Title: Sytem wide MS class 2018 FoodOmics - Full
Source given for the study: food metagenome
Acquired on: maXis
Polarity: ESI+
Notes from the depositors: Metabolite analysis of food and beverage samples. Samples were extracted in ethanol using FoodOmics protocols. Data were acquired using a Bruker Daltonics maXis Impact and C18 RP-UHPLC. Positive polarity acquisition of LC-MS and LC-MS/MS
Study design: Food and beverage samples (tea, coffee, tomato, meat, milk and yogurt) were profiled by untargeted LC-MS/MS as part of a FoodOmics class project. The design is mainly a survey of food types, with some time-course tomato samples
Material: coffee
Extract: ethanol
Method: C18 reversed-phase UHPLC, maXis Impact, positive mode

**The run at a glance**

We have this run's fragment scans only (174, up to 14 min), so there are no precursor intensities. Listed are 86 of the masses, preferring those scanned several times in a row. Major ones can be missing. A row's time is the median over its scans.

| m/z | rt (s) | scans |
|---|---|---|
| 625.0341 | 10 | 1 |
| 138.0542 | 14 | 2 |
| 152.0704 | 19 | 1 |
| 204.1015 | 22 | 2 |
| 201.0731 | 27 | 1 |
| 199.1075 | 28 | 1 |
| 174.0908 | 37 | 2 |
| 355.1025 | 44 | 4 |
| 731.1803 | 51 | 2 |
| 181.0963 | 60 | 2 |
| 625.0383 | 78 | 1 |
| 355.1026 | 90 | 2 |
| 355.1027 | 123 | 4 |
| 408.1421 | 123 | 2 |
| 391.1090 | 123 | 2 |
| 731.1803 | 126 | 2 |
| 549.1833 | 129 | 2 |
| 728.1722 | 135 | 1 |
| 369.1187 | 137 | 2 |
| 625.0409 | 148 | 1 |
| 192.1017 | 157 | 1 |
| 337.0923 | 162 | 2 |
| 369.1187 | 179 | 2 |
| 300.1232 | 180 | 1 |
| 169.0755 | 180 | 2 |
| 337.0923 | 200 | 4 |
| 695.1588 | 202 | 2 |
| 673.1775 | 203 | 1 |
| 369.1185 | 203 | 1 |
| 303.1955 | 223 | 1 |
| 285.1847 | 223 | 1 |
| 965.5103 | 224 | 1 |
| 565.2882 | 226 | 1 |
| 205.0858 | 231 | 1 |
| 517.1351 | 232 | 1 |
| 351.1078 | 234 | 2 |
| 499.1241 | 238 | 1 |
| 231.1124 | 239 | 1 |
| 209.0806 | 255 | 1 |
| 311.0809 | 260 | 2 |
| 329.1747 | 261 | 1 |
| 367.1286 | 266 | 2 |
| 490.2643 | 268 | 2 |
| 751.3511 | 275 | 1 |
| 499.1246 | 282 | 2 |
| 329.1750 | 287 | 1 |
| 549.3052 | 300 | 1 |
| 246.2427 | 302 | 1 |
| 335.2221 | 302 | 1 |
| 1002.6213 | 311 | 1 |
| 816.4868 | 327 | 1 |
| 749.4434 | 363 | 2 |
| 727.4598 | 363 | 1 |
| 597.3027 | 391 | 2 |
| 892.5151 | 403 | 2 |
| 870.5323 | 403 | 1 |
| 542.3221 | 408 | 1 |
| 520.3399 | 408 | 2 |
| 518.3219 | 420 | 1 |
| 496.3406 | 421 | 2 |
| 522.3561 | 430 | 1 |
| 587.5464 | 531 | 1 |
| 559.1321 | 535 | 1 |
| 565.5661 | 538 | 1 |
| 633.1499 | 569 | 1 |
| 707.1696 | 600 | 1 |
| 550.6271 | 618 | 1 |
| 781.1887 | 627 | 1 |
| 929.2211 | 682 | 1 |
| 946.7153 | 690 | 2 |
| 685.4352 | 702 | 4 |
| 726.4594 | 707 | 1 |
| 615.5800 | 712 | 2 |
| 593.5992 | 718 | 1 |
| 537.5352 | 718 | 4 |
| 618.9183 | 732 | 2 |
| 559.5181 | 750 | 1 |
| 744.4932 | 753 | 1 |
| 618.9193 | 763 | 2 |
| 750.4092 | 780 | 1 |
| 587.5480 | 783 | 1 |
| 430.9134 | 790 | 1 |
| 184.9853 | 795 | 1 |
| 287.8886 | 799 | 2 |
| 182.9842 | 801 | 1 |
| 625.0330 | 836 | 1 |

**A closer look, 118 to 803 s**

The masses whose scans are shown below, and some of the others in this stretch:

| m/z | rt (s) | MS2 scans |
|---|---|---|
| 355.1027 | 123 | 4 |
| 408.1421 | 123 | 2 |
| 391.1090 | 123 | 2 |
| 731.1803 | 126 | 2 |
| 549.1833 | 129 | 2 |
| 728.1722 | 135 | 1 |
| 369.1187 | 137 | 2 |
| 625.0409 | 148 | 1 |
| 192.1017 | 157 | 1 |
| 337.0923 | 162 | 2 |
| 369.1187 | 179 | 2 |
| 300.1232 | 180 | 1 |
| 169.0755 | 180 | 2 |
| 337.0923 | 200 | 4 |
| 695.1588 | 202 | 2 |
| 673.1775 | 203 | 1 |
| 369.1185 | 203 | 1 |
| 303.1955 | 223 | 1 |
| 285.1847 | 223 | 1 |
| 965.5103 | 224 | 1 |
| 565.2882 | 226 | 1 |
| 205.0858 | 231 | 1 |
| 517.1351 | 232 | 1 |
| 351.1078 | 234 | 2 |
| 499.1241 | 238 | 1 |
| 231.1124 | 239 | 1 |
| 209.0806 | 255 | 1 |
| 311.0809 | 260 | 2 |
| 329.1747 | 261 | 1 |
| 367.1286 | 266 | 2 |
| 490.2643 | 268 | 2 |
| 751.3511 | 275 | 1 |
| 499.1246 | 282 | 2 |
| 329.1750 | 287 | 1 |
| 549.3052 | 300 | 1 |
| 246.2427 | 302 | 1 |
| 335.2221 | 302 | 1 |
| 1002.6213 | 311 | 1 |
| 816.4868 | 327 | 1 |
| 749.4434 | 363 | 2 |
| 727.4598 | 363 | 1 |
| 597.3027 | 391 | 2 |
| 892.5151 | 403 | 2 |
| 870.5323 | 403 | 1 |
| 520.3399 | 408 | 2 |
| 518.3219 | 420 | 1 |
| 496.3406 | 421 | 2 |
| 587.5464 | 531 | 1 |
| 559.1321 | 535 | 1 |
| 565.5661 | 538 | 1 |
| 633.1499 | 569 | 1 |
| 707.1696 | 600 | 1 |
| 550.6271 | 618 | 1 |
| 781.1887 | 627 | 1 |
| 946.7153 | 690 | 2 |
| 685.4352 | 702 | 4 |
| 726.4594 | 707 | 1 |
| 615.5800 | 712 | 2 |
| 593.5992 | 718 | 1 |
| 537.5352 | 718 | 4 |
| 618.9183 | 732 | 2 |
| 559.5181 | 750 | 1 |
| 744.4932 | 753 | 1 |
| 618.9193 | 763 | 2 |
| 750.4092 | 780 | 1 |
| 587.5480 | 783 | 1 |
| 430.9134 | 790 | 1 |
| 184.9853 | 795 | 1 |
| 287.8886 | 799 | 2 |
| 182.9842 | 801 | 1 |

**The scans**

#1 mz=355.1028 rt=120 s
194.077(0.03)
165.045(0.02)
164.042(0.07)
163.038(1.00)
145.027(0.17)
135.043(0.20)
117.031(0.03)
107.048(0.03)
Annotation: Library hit: Chlorogenic Acid; C16H18O9; [M+H]+; O(C(=O)C=Cc1ccc(O)c(O)c1)C1CC(O)(C(=O)O)CC(O)C1O. Ambiguous: Cryptochlorogenic acid (O=C(C=Cc1ccc(O)c(O)c1)OC1C(O)CC(O)(C(=O)O)CC1O) fits too. Class: Organic oxygen compounds > Organooxygen compounds.

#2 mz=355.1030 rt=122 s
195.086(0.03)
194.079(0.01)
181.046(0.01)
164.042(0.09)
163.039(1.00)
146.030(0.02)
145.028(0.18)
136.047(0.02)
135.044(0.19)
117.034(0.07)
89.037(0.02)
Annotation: C16H18O9, seen as [M+H]+. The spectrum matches Chlorogenic Acid, O=C(C=Cc1ccc(O)c(O)c1)OC1CC(O)(C(=O)O)CC(O)C1O (MSI level 2). Alternative with the same formula: Cryptochlorogenic acid (O=C(C=Cc1ccc(O)c(O)c1)OC1C(O)CC(O)(C(=O)O)CC1O). Compound class: Organic oxygen compounds > Organooxygen compounds.

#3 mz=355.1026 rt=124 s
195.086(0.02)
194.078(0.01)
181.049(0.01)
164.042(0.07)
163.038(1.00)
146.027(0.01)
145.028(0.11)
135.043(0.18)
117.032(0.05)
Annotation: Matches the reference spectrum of Chlorogenic Acid. Formula C16H18O9, ion [M+H]+, structure O=C(C=Cc1ccc(O)c(O)c1)OC1CC(O)(C(=O)O)CC(O)C1O. Alternative with the same formula: Cryptochlorogenic acid (O=C(C=Cc1ccc(O)c(O)c1)OC1C(O)CC(O)(C(=O)O)CC1O). (Organooxygen compounds)

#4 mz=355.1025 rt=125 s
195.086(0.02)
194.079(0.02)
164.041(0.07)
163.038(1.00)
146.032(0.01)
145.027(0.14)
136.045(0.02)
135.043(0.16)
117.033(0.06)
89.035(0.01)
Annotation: Putatively Chlorogenic Acid (C16H18O9, [M+H]+): O=C(C=Cc1ccc(O)c(O)c1)OC1CC(O)(C(=O)O)CC(O)C1O Ambiguous: Cryptochlorogenic acid (O=C(C=Cc1ccc(O)c(O)c1)OC1C(O)CC(O)(C(=O)O)CC1O) fits too. (Organic oxygen compounds > Organooxygen compounds)

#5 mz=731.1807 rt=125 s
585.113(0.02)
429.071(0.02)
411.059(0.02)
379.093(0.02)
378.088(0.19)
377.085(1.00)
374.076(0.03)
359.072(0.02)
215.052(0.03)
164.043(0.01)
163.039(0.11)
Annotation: Comes out with scan 1, and the two masses fit one molecule, C16H18O9, as [M+H]+ there and [2M+Na]+ here. The ion is then C32H36NaO18+.

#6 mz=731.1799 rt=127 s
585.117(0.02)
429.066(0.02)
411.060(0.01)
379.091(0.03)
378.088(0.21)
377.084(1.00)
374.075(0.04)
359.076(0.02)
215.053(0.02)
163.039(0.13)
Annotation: Appears at about the same time as scan 1, and together they fit one molecule, C16H18O9, as [M+H]+ there and [2M+Na]+ here. The ion is then C32H36NaO18+.

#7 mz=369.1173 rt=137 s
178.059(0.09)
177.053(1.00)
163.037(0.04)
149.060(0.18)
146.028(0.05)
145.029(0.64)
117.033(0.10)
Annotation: [M+H]+ of C17H20O9: 3-O-Feruloylquinic acid, COc1cc(C=CC(=O)OC2CC(O)(C(=O)O)CC(O)C2O)ccc1O, or an isomer much like it. (p = 0.97). Likely class: Organooxygen compounds.
Structure candidates for C17H20O9 [M+H]+, most likely first:
  3-O-Feruloylquinic acid, COc1cc(C=CC(=O)OC2CC(O)(C(=O)O)CC(O)C2O)ccc1O, p=0.38
  COc1ccc(C=CC(=O)OC2CC(O)(C(=O)O)CC(O)C2O)cc1O, p=0.08
  4-Feruloylquinic acid, COc1cc(C=CC(=O)OC2C(O)CC(O)(C(=O)O)CC2O)ccc1O, p=0.04
  something else, p=0.50

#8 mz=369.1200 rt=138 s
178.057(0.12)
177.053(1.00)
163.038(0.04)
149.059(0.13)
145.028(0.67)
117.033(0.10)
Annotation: [M+H]+ of C17H20O9: 3-O-Feruloylquinic acid, COc1cc(C=CC(=O)OC2CC(O)(C(=O)O)CC(O)C2O)ccc1O, or an isomer much like it. (p = 0.96). Likely class: Organooxygen compounds.
Structure candidates for C17H20O9 [M+H]+, most likely first:
  3-O-Feruloylquinic acid, COc1cc(C=CC(=O)OC2CC(O)(C(=O)O)CC(O)C2O)ccc1O, p=0.38
  COc1ccc(C=CC(=O)OC2CC(O)(C(=O)O)CC(O)C2O)cc1O, p=0.08
  4-Feruloylquinic acid, COc1cc(C=CC(=O)OC2C(O)CC(O)(C(=O)O)CC2O)ccc1O, p=0.04
  something else, p=0.50

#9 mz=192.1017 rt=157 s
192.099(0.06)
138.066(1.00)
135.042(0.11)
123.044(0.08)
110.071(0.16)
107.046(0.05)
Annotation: Ion formula C11H14NO2+; adduct and structure open. (p = 0.99)

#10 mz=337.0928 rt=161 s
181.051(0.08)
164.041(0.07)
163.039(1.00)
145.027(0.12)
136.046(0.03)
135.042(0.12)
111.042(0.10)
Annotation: Likely formula C16H16O8 ([M+H]+, ion C16H17O8+). (p = 0.81). Likely class: Cinnamic acids and derivatives.
Structure candidates for C16H16O8 [M+H]+, most likely first:
  Dactylifric acid, O=C(C=Cc1ccc(O)c(O)c1)OC1C=C(C(=O)O)CC(O)C1O, p=0.14
  3-Caffeoylquinic acid lactone, O=C(C=Cc1ccc(O)c(O)c1)OC1CC2(O)CC(OC2=O)C1O, p=0.09
  4-o-caffeoylshikimic acid, O=C(C=Cc1ccc(O)c(O)c1)OC1C(O)C=C(C(=O)O)CC1O, p=0.07
  O=C(C=Cc1ccc(O)c(O)c1)OC12CC(O)C(O)C(C1)OC2=O, p=0.05
  something else, p=0.65

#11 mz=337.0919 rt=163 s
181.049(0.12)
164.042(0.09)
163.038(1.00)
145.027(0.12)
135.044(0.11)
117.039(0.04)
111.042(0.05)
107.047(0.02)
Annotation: Likely formula C16H16O8 ([M+H]+, ion C16H17O8+). (p = 0.81). Likely class: Cinnamic acids and derivatives.
Structure candidates for C16H16O8 [M+H]+, most likely first:
  Dactylifric acid, O=C(C=Cc1ccc(O)c(O)c1)OC1C=C(C(=O)O)CC(O)C1O, p=0.14
  3-Caffeoylquinic acid lactone, O=C(C=Cc1ccc(O)c(O)c1)OC1CC2(O)CC(OC2=O)C1O, p=0.09
  4-o-caffeoylshikimic acid, O=C(C=Cc1ccc(O)c(O)c1)OC1C(O)C=C(C(=O)O)CC1O, p=0.07
  O=C(C=Cc1ccc(O)c(O)c1)OC12CC(O)C(O)C(C1)OC2=O, p=0.05
  something else, p=0.65

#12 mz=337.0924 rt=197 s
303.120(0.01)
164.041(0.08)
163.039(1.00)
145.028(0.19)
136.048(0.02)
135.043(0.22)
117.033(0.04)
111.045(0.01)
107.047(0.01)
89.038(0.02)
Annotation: Likely formula C16H16O8 ([M+H]+, ion C16H17O8+). (p = 0.81). Likely class: Cinnamic acids and derivatives.
Structure candidates for C16H16O8 [M+H]+, most likely first:
  Dactylifric acid, O=C(C=Cc1ccc(O)c(O)c1)OC1C=C(C(=O)O)CC(O)C1O, p=0.14
  3-Caffeoylquinic acid lactone, O=C(C=Cc1ccc(O)c(O)c1)OC1CC2(O)CC(OC2=O)C1O, p=0.09
  4-o-caffeoylshikimic acid, O=C(C=Cc1ccc(O)c(O)c1)OC1C(O)C=C(C(=O)O)CC1O, p=0.07
  O=C(C=Cc1ccc(O)c(O)c1)OC12CC(O)C(O)C(C1)OC2=O, p=0.05
  something else, p=0.65

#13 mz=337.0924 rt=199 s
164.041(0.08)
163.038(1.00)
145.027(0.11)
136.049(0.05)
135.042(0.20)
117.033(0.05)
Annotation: Likely formula C16H16O8 ([M+H]+, ion C16H17O8+). (p = 0.81). Likely class: Cinnamic acids and derivatives.
Structure candidates for C16H16O8 [M+H]+, most likely first:
  Dactylifric acid, O=C(C=Cc1ccc(O)c(O)c1)OC1C=C(C(=O)O)CC(O)C1O, p=0.14
  3-Caffeoylquinic acid lactone, O=C(C=Cc1ccc(O)c(O)c1)OC1CC2(O)CC(OC2=O)C1O, p=0.09
  4-o-caffeoylshikimic acid, O=C(C=Cc1ccc(O)c(O)c1)OC1C(O)C=C(C(=O)O)CC1O, p=0.07
  O=C(C=Cc1ccc(O)c(O)c1)OC12CC(O)C(O)C(C1)OC2=O, p=0.05
  something else, p=0.65

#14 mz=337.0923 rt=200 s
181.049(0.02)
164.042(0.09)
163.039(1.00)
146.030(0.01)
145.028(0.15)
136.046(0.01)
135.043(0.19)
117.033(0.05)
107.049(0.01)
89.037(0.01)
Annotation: Ion formula C16H17O8+; adduct and structure open. (p = 1.00) Likely class: Cinnamic acids and derivatives.

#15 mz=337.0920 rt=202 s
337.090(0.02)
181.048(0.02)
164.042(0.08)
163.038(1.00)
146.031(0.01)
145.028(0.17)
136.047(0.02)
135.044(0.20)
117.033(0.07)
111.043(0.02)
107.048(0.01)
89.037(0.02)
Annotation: Ion formula C16H17O8+; adduct and structure open. (p = 1.00) Likely class: Cinnamic acids and derivatives.

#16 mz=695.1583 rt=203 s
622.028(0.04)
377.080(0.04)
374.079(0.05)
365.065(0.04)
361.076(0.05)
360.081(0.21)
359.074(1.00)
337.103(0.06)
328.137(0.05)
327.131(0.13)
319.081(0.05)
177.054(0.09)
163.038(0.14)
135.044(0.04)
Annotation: Comes out with scan 12, and together they fit one molecule, C16H16O8, as [M+H]+ there and [2M+Na]+ here. So this ion is probably C32H32NaO16+.

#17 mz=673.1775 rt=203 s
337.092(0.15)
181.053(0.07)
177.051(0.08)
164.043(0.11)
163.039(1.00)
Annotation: Comes out with scan 12, and the two masses fit one molecule, C16H16O8, as [M+H]+ there and [2M+H]+ here. That would make the ion C32H33O16+.

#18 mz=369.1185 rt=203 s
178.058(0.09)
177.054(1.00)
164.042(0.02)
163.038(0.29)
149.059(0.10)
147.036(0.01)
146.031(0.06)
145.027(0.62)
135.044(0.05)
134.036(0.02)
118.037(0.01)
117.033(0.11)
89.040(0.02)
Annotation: [M+H]+ of C17H20O9: 3-O-Feruloylquinic acid, COc1cc(C=CC(=O)OC2CC(O)(C(=O)O)CC(O)C2O)ccc1O, or an isomer much like it. (p = 0.97). Likely class: Organooxygen compounds.
Structure candidates for C17H20O9 [M+H]+, most likely first:
  3-O-Feruloylquinic acid, COc1cc(C=CC(=O)OC2CC(O)(C(=O)O)CC(O)C2O)ccc1O, p=0.35
  COc1ccc(C=CC(=O)OC2CC(O)(C(=O)O)CC(O)C2O)cc1O, p=0.08
  4-Feruloylquinic acid, COc1cc(C=CC(=O)OC2C(O)CC(O)(C(=O)O)CC2O)ccc1O, p=0.04
  something else, p=0.53

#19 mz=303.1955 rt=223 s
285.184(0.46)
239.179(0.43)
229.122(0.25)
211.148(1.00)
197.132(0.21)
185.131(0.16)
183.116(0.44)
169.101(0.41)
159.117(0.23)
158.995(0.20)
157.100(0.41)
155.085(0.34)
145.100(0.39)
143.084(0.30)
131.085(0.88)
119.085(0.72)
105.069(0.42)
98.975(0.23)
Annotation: Ion formula C19H27O3+; adduct and structure open. (p = 0.95)

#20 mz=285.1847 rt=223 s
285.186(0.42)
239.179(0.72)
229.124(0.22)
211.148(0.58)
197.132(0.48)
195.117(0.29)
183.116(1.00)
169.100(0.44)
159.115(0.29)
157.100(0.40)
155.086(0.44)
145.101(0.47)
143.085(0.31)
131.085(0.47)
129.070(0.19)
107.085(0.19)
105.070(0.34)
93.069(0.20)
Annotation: Ion formula C19H25O2+; adduct and structure open. (p = 0.99)

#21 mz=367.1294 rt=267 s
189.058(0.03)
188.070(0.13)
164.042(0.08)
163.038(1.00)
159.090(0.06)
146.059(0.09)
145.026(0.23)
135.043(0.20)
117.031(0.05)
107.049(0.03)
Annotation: N-Caffeoyltryptophan, C20H18N2O5, [M+H]+, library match (level 2). SMILES O=C(C=Cc1ccc(O)c(O)c1)NC(Cc1c[nH]c2ccccc12)C(=O)O. Compound class: Organic acids and derivatives > Carboxylic acids and derivatives.

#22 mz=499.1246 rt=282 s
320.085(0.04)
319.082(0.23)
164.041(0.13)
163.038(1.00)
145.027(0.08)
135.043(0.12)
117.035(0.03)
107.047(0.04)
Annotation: [M+H-H2O]+ of Isochlorogenic acid A (C25H24O12); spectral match. O=C(C=Cc1ccc(O)c(O)c1)OC1CC(O)(C(=O)O)CC(OC(=O)C=Cc2ccc(O)c(O)c2)C1O The spectrum does not separate it from Cynarin (O=C(C=Cc1ccc(O)c(O)c1)OC1CC(OC(=O)C=Cc2ccc(O)c(O)c2)(C(=O)O)CC(O)C1O). Belongs to Organic oxygen compounds > Organooxygen compounds.

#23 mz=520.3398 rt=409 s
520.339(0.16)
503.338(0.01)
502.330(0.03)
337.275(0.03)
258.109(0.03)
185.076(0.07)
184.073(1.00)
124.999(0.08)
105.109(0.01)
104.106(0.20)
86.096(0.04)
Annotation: Lipid: LPC 18:2 (C26H50NO7P, [M+H]+).

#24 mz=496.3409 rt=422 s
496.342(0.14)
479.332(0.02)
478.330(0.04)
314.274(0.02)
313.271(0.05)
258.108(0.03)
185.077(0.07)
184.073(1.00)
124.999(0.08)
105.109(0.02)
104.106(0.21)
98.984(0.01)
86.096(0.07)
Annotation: Lipid: LPC 16:0 (C24H50NO7P, [M+H]+). The spectrum gives chain length, not branching or attachment site.

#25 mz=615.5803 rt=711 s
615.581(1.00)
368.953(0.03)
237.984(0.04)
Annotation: Likely inorganic or metal-containing ion. A better scan would help confirm this. (p = 0.78)

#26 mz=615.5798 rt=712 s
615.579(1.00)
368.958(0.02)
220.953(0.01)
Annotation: Likely inorganic or metal-containing ion. A better scan would help confirm this. (p = 0.78)

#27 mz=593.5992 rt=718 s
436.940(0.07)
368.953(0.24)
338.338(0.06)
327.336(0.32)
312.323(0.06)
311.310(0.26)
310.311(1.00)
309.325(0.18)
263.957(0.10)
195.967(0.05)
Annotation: [M+H]+ of C38H76N2O2; probably CCCCCCCCCCCCCCCCCC(=O)NCCNC(=O)CCCCCCCCCCCCCCCCC or a near isomer. (p = 0.74) Likely class: Fatty Acyls.

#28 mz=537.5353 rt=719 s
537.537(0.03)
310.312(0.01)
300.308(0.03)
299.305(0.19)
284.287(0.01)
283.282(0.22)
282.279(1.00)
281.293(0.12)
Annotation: [M+H]+ of C34H68N2O2; a weak lead is N-[2-(hexadecanoylamino)ethyl]hexadecanamide, CCCCCCCCCCCCCCCC(=O)NCCNC(=O)CCCCCCCCCCCCCCC or something close to it. (p = 0.68) Likely class: Fatty Acyls.

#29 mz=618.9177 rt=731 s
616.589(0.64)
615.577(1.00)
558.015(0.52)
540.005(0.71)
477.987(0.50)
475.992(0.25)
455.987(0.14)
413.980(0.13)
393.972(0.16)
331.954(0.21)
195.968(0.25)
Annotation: Likely inorganic or metal-containing ion. A better scan would help confirm this. (p = 0.78)

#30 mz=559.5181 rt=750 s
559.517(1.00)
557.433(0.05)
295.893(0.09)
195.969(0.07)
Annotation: Likely inorganic or metal-containing ion. A better scan would help confirm this. (p = 0.75)

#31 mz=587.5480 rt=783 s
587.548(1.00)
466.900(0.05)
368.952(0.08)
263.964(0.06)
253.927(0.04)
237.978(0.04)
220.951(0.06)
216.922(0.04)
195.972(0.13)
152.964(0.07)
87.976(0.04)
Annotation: Likely inorganic or metal-containing ion. (p = 0.80)

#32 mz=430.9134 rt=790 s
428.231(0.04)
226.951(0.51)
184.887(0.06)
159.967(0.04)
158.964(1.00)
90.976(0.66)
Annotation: Likely salt cluster ion. (p = 0.80)

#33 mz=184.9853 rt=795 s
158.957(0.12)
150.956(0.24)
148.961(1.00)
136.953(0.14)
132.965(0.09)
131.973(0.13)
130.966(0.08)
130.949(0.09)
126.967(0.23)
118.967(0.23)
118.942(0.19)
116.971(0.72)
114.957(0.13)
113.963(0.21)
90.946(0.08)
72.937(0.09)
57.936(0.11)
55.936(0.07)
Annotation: Likely inorganic or metal-containing ion. (p = 0.80)

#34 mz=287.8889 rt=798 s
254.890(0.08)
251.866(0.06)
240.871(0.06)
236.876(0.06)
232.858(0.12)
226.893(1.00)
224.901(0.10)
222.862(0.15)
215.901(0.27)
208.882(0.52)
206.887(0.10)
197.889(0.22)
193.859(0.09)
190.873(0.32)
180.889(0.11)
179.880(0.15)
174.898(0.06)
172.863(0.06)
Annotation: Likely inorganic or metal-containing ion. (p = 0.80)

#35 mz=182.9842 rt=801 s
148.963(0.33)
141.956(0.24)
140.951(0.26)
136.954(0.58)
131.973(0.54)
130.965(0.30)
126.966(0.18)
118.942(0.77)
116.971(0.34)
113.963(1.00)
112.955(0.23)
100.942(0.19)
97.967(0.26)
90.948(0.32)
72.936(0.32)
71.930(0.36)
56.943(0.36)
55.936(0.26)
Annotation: Likely inorganic or metal-containing ion. (p = 0.80)

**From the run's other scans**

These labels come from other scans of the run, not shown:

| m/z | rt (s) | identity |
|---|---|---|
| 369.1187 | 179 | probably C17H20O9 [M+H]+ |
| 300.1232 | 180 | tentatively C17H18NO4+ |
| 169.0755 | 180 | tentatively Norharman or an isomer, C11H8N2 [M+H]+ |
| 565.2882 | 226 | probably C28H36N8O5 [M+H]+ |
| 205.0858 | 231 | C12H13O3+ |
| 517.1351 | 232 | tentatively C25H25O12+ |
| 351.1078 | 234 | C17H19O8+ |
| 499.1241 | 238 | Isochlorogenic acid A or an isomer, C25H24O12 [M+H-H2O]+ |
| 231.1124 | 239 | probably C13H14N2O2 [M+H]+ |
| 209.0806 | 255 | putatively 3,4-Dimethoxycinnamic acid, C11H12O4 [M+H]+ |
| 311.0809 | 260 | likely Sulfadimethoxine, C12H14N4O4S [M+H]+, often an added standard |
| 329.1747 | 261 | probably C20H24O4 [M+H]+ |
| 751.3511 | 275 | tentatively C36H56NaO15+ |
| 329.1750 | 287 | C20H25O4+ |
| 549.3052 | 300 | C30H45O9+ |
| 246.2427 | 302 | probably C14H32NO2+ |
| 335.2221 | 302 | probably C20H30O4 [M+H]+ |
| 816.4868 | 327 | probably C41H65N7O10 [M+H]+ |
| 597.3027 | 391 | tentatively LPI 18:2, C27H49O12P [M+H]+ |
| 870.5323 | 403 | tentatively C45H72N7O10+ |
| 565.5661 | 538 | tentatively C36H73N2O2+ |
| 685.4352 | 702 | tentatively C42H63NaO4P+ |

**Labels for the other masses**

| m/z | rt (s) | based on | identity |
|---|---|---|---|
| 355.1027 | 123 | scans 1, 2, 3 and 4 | putatively Chlorogenic Acid or an isomer, C16H18O9 [M+H]+ |
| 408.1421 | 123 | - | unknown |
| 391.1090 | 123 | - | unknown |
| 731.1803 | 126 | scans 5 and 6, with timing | probably [2M+Na]+ of the molecule that gives 355.1027 (putatively Chlorogenic Acid or an isomer) |
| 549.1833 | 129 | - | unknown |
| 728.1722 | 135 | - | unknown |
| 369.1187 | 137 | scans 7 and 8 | 3-O-Feruloylquinic acid or an isomer, C17H20O9 [M+H]+ |
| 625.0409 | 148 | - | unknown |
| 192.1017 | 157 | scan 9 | C11H14NO2+ |
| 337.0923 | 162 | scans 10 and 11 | probably C16H16O8 [M+H]+ |
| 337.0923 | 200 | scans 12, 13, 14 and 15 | probably C16H16O8 [M+H]+ |
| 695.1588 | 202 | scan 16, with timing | probably [2M+Na]+ of the molecule that gives 337.0923 (C16H16O8) |
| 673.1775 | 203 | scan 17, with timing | probably [2M+H]+ of the molecule that gives 337.0923 (C16H16O8) |
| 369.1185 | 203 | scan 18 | 3-O-Feruloylquinic acid or an isomer, C17H20O9 [M+H]+ |
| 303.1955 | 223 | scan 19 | C19H27O3+ |
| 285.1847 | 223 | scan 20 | C19H25O2+ |
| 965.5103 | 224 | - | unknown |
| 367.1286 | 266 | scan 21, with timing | putatively N-Caffeoyltryptophan, C20H18N2O5 [M+H]+, though it may just be [M+K]+ of the molecule that gives 329.1747 (C20H24O4) |
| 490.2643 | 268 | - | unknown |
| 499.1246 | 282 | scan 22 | putatively Isochlorogenic acid A or an isomer, C25H24O12 [M+H-H2O]+ |
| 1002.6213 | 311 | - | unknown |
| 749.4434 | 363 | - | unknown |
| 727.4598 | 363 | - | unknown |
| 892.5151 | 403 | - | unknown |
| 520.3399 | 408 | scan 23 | LPC 18:2, C26H50NO7P [M+H]+ |
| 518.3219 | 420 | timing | probably [M+Na]+ of the molecule that gives 496.3406 (LPC 16:0) |
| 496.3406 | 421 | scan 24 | LPC 16:0, C24H50NO7P [M+H]+ |
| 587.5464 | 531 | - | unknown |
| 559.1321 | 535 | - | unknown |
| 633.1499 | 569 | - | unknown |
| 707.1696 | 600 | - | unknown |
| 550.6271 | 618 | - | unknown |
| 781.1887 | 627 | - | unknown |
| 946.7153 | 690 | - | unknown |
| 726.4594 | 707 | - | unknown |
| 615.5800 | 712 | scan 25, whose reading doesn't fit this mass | unknown |
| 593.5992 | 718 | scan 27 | likely CCCCCCCCCCCCCCCCCC(=O)NCCNC(=O)CCCCCCCCCCCCCCCCC or an isomer, C38H76N2O2 [M+H]+, usually a lab contaminant |
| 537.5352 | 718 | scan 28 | tentatively N-[2-(hexadecanoylamino)ethyl]hexadecanamide or an isomer, C34H68N2O2 [M+H]+, usually a lab contaminant |
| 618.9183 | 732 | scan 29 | probably an inorganic or metal-containing ion |
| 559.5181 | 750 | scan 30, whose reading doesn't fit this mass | unknown |
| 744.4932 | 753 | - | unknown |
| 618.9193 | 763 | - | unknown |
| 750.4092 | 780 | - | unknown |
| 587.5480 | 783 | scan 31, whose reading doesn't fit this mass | unknown |
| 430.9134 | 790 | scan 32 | probably a salt cluster ion |
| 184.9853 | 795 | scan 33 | probably an inorganic or metal-containing ion |
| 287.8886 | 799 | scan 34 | probably an inorganic or metal-containing ion |
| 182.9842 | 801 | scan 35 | probably an inorganic or metal-containing ion |

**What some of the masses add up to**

- At 123 s, 2 masses probably come from one molecule, putatively Chlorogenic Acid or an isomer (C16H18O9): 355.1027 [M+H]+ and 731.1803 [2M+Na]+.
- At 200 s, 3 masses probably come from one molecule, C16H16O8: 337.0923 [M+H]+, 673.1775 [2M+H]+ and 695.1588 [2M+Na]+.
- At 421 s, 2 masses probably come from one molecule, LPC 16:0 (C24H50NO7P): 496.3406 [M+H]+ and 518.3219 [M+Na]+.